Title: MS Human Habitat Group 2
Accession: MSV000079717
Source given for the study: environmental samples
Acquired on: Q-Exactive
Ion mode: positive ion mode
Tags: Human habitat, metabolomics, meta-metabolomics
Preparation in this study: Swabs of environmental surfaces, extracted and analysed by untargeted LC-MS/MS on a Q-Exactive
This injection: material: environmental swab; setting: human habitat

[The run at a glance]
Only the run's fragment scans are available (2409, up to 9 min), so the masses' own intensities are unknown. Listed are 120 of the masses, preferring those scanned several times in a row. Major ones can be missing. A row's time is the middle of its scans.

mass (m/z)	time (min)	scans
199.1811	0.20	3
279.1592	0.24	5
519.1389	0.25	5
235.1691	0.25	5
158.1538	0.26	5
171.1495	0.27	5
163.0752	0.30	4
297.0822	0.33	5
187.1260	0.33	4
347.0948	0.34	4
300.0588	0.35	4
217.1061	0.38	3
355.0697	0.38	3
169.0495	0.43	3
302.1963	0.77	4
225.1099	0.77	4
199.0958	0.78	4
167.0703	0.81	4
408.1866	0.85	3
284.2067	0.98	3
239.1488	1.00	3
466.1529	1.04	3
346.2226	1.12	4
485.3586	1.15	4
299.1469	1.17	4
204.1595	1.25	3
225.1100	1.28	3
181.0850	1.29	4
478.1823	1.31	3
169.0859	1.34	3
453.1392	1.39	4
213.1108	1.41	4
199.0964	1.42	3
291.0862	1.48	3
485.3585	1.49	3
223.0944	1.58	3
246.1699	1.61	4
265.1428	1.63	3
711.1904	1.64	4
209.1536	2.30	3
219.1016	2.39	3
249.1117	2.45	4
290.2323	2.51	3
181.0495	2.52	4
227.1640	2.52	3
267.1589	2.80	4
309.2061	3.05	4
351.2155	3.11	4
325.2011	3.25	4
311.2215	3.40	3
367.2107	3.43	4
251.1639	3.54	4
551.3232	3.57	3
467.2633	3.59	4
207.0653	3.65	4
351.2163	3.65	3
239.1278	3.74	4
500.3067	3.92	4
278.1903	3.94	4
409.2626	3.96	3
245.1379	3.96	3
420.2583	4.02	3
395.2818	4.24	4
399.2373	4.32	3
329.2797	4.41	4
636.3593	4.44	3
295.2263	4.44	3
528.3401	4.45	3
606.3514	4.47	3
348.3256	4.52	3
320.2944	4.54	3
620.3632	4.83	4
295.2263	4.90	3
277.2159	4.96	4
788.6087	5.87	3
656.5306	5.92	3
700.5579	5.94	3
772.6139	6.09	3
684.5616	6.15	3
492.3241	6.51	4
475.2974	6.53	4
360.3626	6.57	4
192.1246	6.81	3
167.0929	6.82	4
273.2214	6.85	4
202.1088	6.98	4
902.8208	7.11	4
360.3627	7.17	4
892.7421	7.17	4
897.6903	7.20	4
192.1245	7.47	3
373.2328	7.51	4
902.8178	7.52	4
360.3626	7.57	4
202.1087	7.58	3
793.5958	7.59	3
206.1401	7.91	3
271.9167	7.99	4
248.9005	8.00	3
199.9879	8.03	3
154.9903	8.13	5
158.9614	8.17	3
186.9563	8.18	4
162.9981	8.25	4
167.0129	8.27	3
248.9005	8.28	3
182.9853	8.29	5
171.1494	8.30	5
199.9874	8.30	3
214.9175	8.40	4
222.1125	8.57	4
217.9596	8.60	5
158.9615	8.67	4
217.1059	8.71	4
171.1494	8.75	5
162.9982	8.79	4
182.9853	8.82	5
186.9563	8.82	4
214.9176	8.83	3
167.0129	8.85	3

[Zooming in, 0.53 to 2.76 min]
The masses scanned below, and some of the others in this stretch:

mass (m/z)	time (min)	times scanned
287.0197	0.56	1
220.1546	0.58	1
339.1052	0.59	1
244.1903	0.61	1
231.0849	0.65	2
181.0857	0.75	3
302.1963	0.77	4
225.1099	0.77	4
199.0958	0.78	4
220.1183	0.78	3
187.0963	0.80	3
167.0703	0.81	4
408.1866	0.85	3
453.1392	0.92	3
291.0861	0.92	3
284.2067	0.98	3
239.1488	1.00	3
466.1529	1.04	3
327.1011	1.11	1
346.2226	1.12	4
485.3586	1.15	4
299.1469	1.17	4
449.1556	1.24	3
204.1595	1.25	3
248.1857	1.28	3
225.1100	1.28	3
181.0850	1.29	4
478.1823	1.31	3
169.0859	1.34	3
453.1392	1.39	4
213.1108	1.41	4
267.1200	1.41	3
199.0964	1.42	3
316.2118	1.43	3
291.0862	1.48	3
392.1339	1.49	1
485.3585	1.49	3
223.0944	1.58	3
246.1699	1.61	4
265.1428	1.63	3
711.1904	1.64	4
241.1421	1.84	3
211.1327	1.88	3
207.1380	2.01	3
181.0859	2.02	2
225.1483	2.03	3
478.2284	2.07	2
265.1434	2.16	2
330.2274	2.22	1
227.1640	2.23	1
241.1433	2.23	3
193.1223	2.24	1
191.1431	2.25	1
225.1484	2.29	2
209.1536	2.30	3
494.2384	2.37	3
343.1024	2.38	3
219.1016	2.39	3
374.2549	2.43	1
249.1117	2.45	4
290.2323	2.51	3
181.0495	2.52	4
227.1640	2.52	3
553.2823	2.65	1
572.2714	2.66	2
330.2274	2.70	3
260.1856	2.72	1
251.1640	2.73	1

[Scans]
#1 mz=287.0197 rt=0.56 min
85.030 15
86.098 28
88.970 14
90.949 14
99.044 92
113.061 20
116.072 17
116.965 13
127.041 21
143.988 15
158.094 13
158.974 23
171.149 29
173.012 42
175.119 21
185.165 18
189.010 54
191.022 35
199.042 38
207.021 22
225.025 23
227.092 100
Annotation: Likely metal adduct ion.

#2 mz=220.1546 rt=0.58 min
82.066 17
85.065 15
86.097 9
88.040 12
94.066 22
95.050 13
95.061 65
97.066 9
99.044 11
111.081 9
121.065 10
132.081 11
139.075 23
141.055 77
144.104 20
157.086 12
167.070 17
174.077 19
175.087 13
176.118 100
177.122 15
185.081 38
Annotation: Tentative composition C10H22NO4+. This ion alone may not settle the call. Some main peaks are unassigned, so the spectrum may be mixed.

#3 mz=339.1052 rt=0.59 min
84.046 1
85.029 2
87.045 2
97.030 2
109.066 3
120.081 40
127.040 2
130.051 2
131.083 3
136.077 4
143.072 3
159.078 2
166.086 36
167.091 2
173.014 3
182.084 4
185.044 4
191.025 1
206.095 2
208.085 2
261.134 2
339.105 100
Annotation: Low-mass fragments fit 120.081 C8H10N+, 109.066 C7H9O+.

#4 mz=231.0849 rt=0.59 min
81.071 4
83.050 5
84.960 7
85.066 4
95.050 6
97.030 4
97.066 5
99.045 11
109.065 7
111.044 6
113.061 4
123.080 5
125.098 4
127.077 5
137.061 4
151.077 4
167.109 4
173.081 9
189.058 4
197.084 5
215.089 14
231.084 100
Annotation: Low-mass fragments fit 111.044 C6H7O2+, 109.065 C7H9O+, 99.045 C5H7O2+, 95.050 C6H7O+.

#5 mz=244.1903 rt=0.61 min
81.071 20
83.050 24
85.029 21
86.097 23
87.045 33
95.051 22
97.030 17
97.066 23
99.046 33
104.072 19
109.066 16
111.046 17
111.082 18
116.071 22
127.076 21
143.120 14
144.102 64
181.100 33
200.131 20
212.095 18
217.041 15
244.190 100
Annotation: Tentative composition C13H26NO3+.

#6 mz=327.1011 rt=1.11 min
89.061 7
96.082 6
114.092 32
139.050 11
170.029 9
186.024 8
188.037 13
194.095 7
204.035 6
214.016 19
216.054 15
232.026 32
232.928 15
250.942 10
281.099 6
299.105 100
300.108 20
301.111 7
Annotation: Low-mass fragments fit 139.050 C6H7N2O2+, 114.092 C6H12NO+.

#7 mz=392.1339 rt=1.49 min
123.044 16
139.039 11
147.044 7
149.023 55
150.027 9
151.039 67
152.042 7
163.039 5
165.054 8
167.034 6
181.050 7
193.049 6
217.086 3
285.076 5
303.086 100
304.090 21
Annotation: Ion C19H22NO8+, likely [M+NH4]+ of C19H18O8; structure open.
Peaks:
  123.044 = C7H7O2+
  139.039 = C7H7O3+
  147.044 = C9H7O2+
  149.023 = C8H5O3+
  151.039 = C8H7O3+
  163.039 = C9H7O3+
  165.054 = C9H9O3+
  167.034 = C8H7O4+
  181.050 = C9H9O4+
  193.049 = C10H9O4+
  285.076 = C16H13O5+
  303.086 = C16H15O6+ loss of C3H7NO2

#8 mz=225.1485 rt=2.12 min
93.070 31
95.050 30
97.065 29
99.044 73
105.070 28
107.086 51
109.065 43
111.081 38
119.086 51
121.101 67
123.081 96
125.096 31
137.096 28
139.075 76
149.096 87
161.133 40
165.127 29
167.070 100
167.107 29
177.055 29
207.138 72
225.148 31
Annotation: Composition C13H21O3+; not identified further.
Peaks:
  93.070 = C7H9+
  95.050 = C6H7O+
  97.065 = C6H9O+
  99.044 = C5H7O2+
  105.070 = C8H9+
  107.086 = C8H11+
  109.065 = C7H9O+
  111.081 = C7H11O+
  119.086 = C9H11+
  121.101 = C9H13+
  125.096 = C8H13O+
  137.096 = C9H13O+ loss of C4H8O2
  139.075 = C8H11O2+ loss of C5H10O
  149.096 = C10H13O+ loss of C3H8O2
  161.133 = C12H17+ loss of CH2O2 + H2O
  165.127 = C11H17O+ loss of C2H4O2
  167.070 = C9H11O3+ loss of C4H10
  167.107 = C10H15O2+ loss of C3H6O
  207.138 = C13H19O2+ loss of H2O
  225.148 = C13H21O3+ (precursor)

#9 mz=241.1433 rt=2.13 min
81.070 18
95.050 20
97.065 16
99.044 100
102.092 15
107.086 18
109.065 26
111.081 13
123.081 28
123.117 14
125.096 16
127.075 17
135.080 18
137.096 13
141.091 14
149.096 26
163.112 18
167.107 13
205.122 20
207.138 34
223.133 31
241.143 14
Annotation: Composition C13H21O4+; not identified further.
Peaks:
  81.070 = C6H9+
  95.050 = C6H7O+
  97.065 = C6H9O+
  99.044 = C5H7O2+
  107.086 = C8H11+
  109.065 = C7H9O+
  111.081 = C7H11O+
  123.117 = C9H15+
  125.096 = C8H13O+
  127.075 = C7H11O2+
  135.080 = C9H11O+
  137.096 = C9H13O+
  141.091 = C8H13O2+
  149.096 = C10H13O+ loss of C3H8O3
  163.112 = C11H15O+ loss of C2H6O3
  167.107 = C10H15O2+ loss of C3H6O2
  205.122 = C13H17O2+ loss of 2 H2O
  223.133 = C13H19O3+ loss of H2O
  241.143 = C13H21O4+ (precursor)

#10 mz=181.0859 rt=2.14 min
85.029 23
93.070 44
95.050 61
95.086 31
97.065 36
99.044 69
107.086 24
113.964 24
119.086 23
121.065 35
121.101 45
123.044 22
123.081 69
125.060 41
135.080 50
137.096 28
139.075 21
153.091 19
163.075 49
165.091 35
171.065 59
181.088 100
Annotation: Composition C10H13O3+; not identified further.
Peaks:
  85.029 = C4H5O2+ loss of C6H8O
  93.070 = C7H9+ loss of C3H4O3
  95.050 = C6H7O+ loss of C4H6O2
  95.086 = C7H11+ loss of C3H2O3
  97.065 = C6H9O+ loss of C4H4O2
  99.044 = C5H7O2+ loss of C5H6O
  107.086 = C8H11+ loss of C2H2O3
  119.086 = C9H11+ loss of CH2O3
  121.065 = C8H9O+ loss of C2H4O2
  123.044 = C7H7O2+ loss of C3H6O
  125.060 = C7H9O2+ loss of C3H4O
  135.080 = C9H11O+ loss of CH2O2
  137.096 = C9H13O+ loss of CO2
  139.075 = C8H11O2+ loss of C2H2O
  153.091 = C9H13O2+ loss of CO
  163.075 = C10H11O2+ loss of H2O

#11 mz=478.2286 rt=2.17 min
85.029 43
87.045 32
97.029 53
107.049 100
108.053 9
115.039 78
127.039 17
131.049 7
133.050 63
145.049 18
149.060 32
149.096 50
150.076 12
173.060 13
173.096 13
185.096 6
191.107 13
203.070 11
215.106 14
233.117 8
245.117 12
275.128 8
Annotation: C21H32O11, [M+NH4]+, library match (level 2). SMILES CC(CCc1ccc(O)cc1)OC1OC(COC2OCC(O)(CO)C2O)C(O)C(O)C1O Ambiguous: 4-(4-Hydroxyphenyl)-2-butanyl 6-O-[(4xi)-alpha-L-threo-pentofuranosyl]-beta-D-glucopyranoside (CC(CCc1ccc(O)cc1)OC1OC(COC2OC(CO)C(O)C2O)C(O)C(O)C1O) fits too.
Peaks:
  85.029 = C4H5O2+
  87.045 = C4H7O2+
  97.029 = C5H5O2+
  107.049 = C7H7O+
  115.039 = C5H7O3+
  127.039 = C6H7O3+
  131.049 = C9H7O+
  133.050 = C5H9O4+
  145.049 = C6H9O4+
  149.060 = C9H9O2+
  149.096 = C10H13O+
  150.076 = C5H12NO4+
  173.060 = C11H9O2+
  173.096 = C12H13O+
  185.096 = C13H13O+
  191.107 = C12H15O2+
  203.070 = C12H11O3+
  215.106 = C14H15O2+
  233.117 = C14H17O3+
  245.117 = C15H17O3+

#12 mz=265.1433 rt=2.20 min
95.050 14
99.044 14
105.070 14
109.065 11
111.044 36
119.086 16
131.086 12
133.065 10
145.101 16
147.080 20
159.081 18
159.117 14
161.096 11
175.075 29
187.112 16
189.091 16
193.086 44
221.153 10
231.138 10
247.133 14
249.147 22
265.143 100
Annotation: Composition C15H21O4+; not identified further.
Peaks:
  95.050 = C6H7O+
  99.044 = C5H7O2+
  105.070 = C8H9+
  109.065 = C7H9O+
  111.044 = C6H7O2+
  119.086 = C9H11+
  131.086 = C10H11+
  133.065 = C9H9O+
  145.101 = C11H13+
  147.080 = C10H11O+
  159.081 = C11H11O+
  159.117 = C12H15+
  161.096 = C11H13O+
  175.075 = C11H11O2+ loss of C4H10O2
  187.112 = C13H15O+ loss of C2H6O3
  189.091 = C12H13O2+ loss of C3H8O2
  193.086 = C11H13O3+ loss of C4H8O
  221.153 = C14H21O2+ loss of CO2
  247.133 = C15H19O3+ loss of H2O
  265.143 = C15H21O4+ (precursor)

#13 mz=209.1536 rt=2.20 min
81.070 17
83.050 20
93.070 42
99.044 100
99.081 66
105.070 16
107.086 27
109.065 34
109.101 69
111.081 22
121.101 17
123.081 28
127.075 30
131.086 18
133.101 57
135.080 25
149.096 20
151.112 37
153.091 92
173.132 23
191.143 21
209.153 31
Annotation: Composition C13H21O2+; not identified further.
Peaks:
  81.070 = C6H9+
  83.050 = C5H7O+
  93.070 = C7H9+
  99.044 = C5H7O2+
  99.081 = C6H11O+
  105.070 = C8H9+
  107.086 = C8H11+
  109.065 = C7H9O+
  109.101 = C8H13+
  111.081 = C7H11O+ loss of C6H10O
  121.101 = C9H13+ loss of C4H8O2
  127.075 = C7H11O2+ loss of C6H10
  131.086 = C10H11+
  133.101 = C10H13+ loss of C3H8O2
  135.080 = C9H11O+ loss of C4H10O
  149.096 = C10H13O+ loss of C3H8O
  151.112 = C10H15O+ loss of C3H6O
  153.091 = C9H13O2+ loss of C4H8
  173.132 = C13H17+ loss of 2 H2O
  191.143 = C13H19O+ loss of H2O
  209.153 = C13H21O2+ (precursor)

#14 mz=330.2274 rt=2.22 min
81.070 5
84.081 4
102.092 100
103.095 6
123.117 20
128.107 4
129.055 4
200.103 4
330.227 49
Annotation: Ion C17H32NO5+, likely [M+H]+ of C17H31NO5; structure open. Class: Fatty Acyls.
Candidates for C17H31NO5 [M+H]+, with the chance of each:
  CCOC(=O)CCC(=O)OC1CC(C)(C)N(CCO)C(C)(C)C1 (in silico): 20%
  CCOC(=O)CCC(=O)OC(C)N1C(C)(C)CC(O)CC1(C)C: 3%
  none of these: 77%
Peaks:
  81.070 = C6H9+
  102.092 = C5H12NO+
  123.117 = C9H15+
  129.055 = C6H9O3+
  330.227 = C17H32NO5+ (precursor)

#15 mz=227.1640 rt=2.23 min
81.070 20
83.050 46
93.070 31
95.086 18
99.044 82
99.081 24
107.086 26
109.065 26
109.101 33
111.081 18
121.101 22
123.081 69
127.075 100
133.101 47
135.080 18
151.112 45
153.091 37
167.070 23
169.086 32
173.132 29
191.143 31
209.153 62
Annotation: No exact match. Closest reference: 7-methylidene-10-oxo-4-propan-2-ylundec-5-enoic acid, C=C(C=CC(CCC(=O)O)C(C)C)CCC(C)=O ([M+H]+ 253.1798), shifted by -26.0157 (-C2H2). Formula C13H22O3, [M+H]+. The scaffold is a hypothesis.
Peaks:
  81.070 = C6H9+
  83.050 = C5H7O+
  93.070 = C7H9+
  95.086 = C7H11+
  99.044 = C5H7O2+
  107.086 = C8H11+
  109.065 = C7H9O+
  109.101 = C8H13+
  111.081 = C7H11O+
  121.101 = C9H13+
  127.075 = C7H11O2+
  133.101 = C10H13+
  151.112 = C10H15O+ loss of C3H8O2
  153.091 = C9H13O2+ loss of C4H10O
  173.132 = C13H17+ loss of 3 H2O
  191.143 = C13H19O+ loss of 2 H2O
  209.153 = C13H21O2+ loss of H2O

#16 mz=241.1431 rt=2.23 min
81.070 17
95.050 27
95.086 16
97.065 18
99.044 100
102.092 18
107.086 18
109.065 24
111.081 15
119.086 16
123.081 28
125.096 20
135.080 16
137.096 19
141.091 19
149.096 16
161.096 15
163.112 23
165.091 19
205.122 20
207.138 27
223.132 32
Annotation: Ion C13H21O4+, likely [M+H]+ of C13H20O4; structure open.
Peaks:
  81.070 = C6H9+
  95.050 = C6H7O+
  95.086 = C7H11+
  97.065 = C6H9O+
  99.044 = C5H7O2+
  107.086 = C8H11+
  109.065 = C7H9O+
  111.081 = C7H11O+
  119.086 = C9H11+
  125.096 = C8H13O+
  135.080 = C9H11O+
  137.096 = C9H13O+
  141.091 = C8H13O2+
  149.096 = C10H13O+ loss of C3H8O3
  161.096 = C11H13O+
  163.112 = C11H15O+ loss of C2H6O3
  165.091 = C10H13O2+ loss of C3H8O2
  205.122 = C13H17O2+ loss of 2 H2O
  223.132 = C13H19O3+ loss of H2O

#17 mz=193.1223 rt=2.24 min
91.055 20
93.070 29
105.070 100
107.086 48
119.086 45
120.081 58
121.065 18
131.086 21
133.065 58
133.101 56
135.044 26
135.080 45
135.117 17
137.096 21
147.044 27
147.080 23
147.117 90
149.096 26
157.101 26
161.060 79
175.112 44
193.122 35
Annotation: Precursor loses H2O to 175.112, 2 H2O to 157.101, CH2O2 to 147.117, C2H4O2 to 133.101. Low-mass fragments fit 147.117 C11H15+, 137.096 C9H13O+, 135.117 C10H15+, 133.101 C10H13+, 131.086 C10H11+, 121.065 C8H9O+, 120.081 C8H10N+, 119.086 C9H11+, 107.086 C8H11+, 105.070 C8H9+, 93.070 C7H9+, 91.055 C7H7+.

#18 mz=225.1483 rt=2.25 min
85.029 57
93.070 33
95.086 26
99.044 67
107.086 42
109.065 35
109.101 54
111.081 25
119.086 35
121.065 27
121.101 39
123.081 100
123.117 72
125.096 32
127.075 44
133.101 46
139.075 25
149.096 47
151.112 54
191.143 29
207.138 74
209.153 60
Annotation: Composition C13H21O3+; not identified further.
Peaks:
  85.029 = C4H5O2+
  93.070 = C7H9+
  95.086 = C7H11+
  99.044 = C5H7O2+
  107.086 = C8H11+
  109.065 = C7H9O+
  109.101 = C8H13+
  111.081 = C7H11O+
  119.086 = C9H11+
  121.065 = C8H9O+
  121.101 = C9H13+
  123.117 = C9H15+
  125.096 = C8H13O+
  127.075 = C7H11O2+ loss of C6H10O
  133.101 = C10H13+ loss of C3H8O3
  139.075 = C8H11O2+ loss of C5H10O
  149.096 = C10H13O+ loss of C3H8O2
  151.112 = C10H15O+ loss of C3H6O2
  207.138 = C13H19O2+ loss of H2O

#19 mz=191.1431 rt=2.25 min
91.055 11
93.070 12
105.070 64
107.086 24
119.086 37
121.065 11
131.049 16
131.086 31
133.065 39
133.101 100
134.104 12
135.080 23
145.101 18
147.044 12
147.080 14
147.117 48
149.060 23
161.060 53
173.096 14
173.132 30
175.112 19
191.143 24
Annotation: Elutes with scan 15, and the two masses fit one molecule, C13H22O3, as [M+H]+ there and [M+H-2H2O]+ here. The ion is then C13H19O+.
Candidates for C13H18O [M+H]+, with the chance of each:
  4-[(E)-but-2-enylidene]-3,5,5-trimethylcyclohex-2-en-1-one, CC=CC=C1C(C)=CC(=O)CC1(C)C: 12%
  4-(6,6-dimethyl-2-bicyclo[3.1.1]hept-2-enyl)but-3-en-2-one, CC(=O)C=CC1=CCC2CC1C2(C)C: 8%
  none of these: 80%
Peaks:
  91.055 = C7H7+
  93.070 = C7H9+ loss of C6H10O
  105.070 = C8H9+ loss of C5H10O
  107.086 = C8H11+ loss of C5H8O
  119.086 = C9H11+ loss of C4H8O
  121.065 = C8H9O+ loss of C5H10
  131.086 = C10H11+ loss of C3H8O
  133.065 = C9H9O+ loss of C4H10
  133.101 = C10H13+ loss of C3H6O
  135.080 = C9H11O+ loss of C4H8
  145.101 = C11H13+ loss of C2H6O
  147.080 = C10H11O+ loss of C3H8
  147.117 = C11H15+ loss of C2H4O
  173.132 = C13H17+ loss of H2O
  175.112 = C12H15O+ loss of CH4
  191.143 = C13H19O+ (precursor)

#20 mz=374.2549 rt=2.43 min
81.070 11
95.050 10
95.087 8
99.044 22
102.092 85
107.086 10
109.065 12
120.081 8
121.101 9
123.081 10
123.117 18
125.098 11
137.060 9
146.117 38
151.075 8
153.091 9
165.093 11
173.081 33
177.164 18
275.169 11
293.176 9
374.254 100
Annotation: Low-mass fragments fit 123.117 C9H15+, 121.101 C9H13+, 120.081 C8H10N+, 109.065 C7H9O+, 107.086 C8H11+, 102.092 C5H12NO+, 99.044 C5H7O2+, 95.050 C6H7O+, 81.070 C6H9+. Ranked ion formulas (unconfirmed): C19H36NO6+ 0.28.

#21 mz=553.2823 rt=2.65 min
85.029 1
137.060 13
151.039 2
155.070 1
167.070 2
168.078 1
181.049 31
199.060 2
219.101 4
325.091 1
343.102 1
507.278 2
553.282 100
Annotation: Ion C23H46NaO13+, likely [M+Na]+ of C23H46O13; structure open. Class: Carboxylic acids and derivatives. This ion alone may not settle the call.
Peaks:
  137.060 = C8H9O2+
  151.039 = C8H7O3+
  167.070 = C9H11O3+
  181.049 = C9H9O4+
  199.060 = C9H11O5+
  219.101 = C13H15O3+
  507.278 = C22H44NaO11+ loss of CH2O2
  553.282 = C23H46NaO13+ (precursor)

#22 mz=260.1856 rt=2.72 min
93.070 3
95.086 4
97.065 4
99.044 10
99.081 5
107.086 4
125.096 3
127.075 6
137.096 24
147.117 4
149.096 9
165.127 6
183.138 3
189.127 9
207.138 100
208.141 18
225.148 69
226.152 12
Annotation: Ion C13H26NO4+, likely [M+NH4]+ of C13H22O4; structure open.
Peaks:
  99.044 = C5H7O2+
  99.081 = C6H11O+
  127.075 = C7H11O2+
  137.096 = C9H13O+
  149.096 = C10H13O+
  165.127 = C11H17O+
  189.127 = C13H17O+
  207.138 = C13H19O2+ loss of 2 H2O + NH3
  225.148 = C13H21O3+ loss of H2O + NH3

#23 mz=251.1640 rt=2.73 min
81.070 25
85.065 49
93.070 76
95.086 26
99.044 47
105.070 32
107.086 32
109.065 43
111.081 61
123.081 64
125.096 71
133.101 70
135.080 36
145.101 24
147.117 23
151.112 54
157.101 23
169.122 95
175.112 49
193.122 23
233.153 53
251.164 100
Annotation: Composition C15H23O3+; not identified further.
Peaks:
  81.070 = C6H9+
  85.065 = C5H9O+
  93.070 = C7H9+
  95.086 = C7H11+
  99.044 = C5H7O2+
  105.070 = C8H9+
  107.086 = C8H11+
  109.065 = C7H9O+
  111.081 = C7H11O+
  125.096 = C8H13O+
  133.101 = C10H13+
  135.080 = C9H11O+
  145.101 = C11H13+
  147.117 = C11H15+
  151.112 = C10H15O+
  157.101 = C12H13+
  169.122 = C10H17O2+ loss of C5H6O
  175.112 = C12H15O+ loss of C3H8O2
  193.122 = C12H17O2+ loss of C3H6O
  233.153 = C15H21O2+ loss of H2O
  251.164 = C15H23O3+ (precursor)

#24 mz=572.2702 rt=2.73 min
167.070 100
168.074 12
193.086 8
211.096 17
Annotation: Ion C27H42NO12+, likely [M+NH4]+ of C27H38O12; structure open. Class: Lignan glycosides.
Peaks:
  167.070 = C9H11O3+
  193.086 = C11H13O3+
  211.096 = C11H15O4+

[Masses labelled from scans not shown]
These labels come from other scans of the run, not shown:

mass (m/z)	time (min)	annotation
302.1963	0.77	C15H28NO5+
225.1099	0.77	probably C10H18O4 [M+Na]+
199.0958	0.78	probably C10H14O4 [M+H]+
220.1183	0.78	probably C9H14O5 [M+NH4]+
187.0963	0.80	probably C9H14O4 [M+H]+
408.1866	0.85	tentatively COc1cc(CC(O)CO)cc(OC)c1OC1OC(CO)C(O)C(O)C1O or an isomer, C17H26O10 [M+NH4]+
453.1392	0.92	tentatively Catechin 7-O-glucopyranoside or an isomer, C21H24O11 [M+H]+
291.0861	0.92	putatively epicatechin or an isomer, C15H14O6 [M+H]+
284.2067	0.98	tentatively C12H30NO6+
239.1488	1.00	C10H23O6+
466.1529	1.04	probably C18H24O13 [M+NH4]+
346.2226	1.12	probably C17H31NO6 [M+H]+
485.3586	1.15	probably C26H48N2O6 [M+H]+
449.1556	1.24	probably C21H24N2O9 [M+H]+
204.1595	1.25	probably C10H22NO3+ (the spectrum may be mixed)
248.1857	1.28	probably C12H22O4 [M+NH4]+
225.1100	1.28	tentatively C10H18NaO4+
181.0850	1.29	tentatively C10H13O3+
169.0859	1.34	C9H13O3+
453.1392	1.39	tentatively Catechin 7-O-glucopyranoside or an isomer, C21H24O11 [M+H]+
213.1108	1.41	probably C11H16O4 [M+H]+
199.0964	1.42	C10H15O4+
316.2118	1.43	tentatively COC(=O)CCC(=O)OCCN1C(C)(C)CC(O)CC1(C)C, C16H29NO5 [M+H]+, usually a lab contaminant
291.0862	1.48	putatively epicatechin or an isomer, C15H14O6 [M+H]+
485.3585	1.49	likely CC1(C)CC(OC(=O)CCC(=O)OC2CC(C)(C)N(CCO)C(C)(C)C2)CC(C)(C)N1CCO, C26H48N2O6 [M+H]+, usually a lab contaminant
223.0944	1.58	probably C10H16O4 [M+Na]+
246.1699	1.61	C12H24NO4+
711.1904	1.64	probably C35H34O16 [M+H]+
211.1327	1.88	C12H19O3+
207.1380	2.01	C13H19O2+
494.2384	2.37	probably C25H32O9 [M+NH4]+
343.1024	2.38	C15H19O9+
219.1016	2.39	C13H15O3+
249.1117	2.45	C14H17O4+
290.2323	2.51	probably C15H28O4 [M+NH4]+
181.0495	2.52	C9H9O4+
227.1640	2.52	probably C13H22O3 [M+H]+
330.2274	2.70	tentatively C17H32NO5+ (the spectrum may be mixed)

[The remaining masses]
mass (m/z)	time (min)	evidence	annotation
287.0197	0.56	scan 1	probably a metal adduct ion
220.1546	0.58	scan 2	tentatively C10H22NO4+ (the spectrum may be mixed)
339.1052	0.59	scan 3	unlabelled
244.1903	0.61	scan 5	tentatively C13H26NO3+
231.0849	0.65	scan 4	unlabelled
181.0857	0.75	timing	probably [M+H-H2O]+ of the molecule that gives 199.0958 (C10H14O4)
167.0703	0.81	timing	probably [M+H-2H2O]+ of the molecule that gives 220.1183 (C9H14O5)
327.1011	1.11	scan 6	unlabelled
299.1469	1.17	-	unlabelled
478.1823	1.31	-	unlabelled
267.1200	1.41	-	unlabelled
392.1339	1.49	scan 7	probably C19H18O8 [M+NH4]+
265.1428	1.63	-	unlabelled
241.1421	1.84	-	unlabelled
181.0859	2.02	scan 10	C10H13O3+
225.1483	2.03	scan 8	C13H21O3+
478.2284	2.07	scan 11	putatively CC(CCc1ccc(O)cc1)OC1OC(COC2OCC(O)(CO)C2O)C(O)C(O)C1O or an isomer, C21H32O11 [M+NH4]+
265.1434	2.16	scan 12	C15H21O4+
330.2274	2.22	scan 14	probably C17H31NO5 [M+H]+
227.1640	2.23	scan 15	probably C13H22O3 [M+H]+
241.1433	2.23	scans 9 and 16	probably C13H20O4 [M+H]+
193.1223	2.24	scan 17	unlabelled
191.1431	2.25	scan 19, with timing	probably [M+H-2H2O]+ of the molecule that gives 227.1640 (C13H22O3)
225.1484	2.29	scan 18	C13H21O3+
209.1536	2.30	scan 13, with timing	probably [M+H-H2O]+ of the molecule that gives 227.1640 (C13H22O3)
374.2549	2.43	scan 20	unlabelled
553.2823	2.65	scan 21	probably C23H46O13 [M+Na]+
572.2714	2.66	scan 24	probably C27H38O12 [M+NH4]+
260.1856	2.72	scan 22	probably C13H22O4 [M+NH4]+
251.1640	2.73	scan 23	C15H23O3+

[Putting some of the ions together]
- At 0.78 min, 2 masses probably come from one molecule, C10H14O4: 199.0958 [M+H]+ and 181.0857 [M+H-H2O]+.
- At 0.78 min, 2 masses probably come from one molecule, C9H14O5: 220.1183 [M+NH4]+ and 167.0703 [M+H-2H2O]+.
- At 2.23 min, 3 masses probably come from one molecule, C13H22O3: 227.1640 [M+H]+, 209.1536 [M+H-H2O]+ and 191.1431 [M+H-2H2O]+.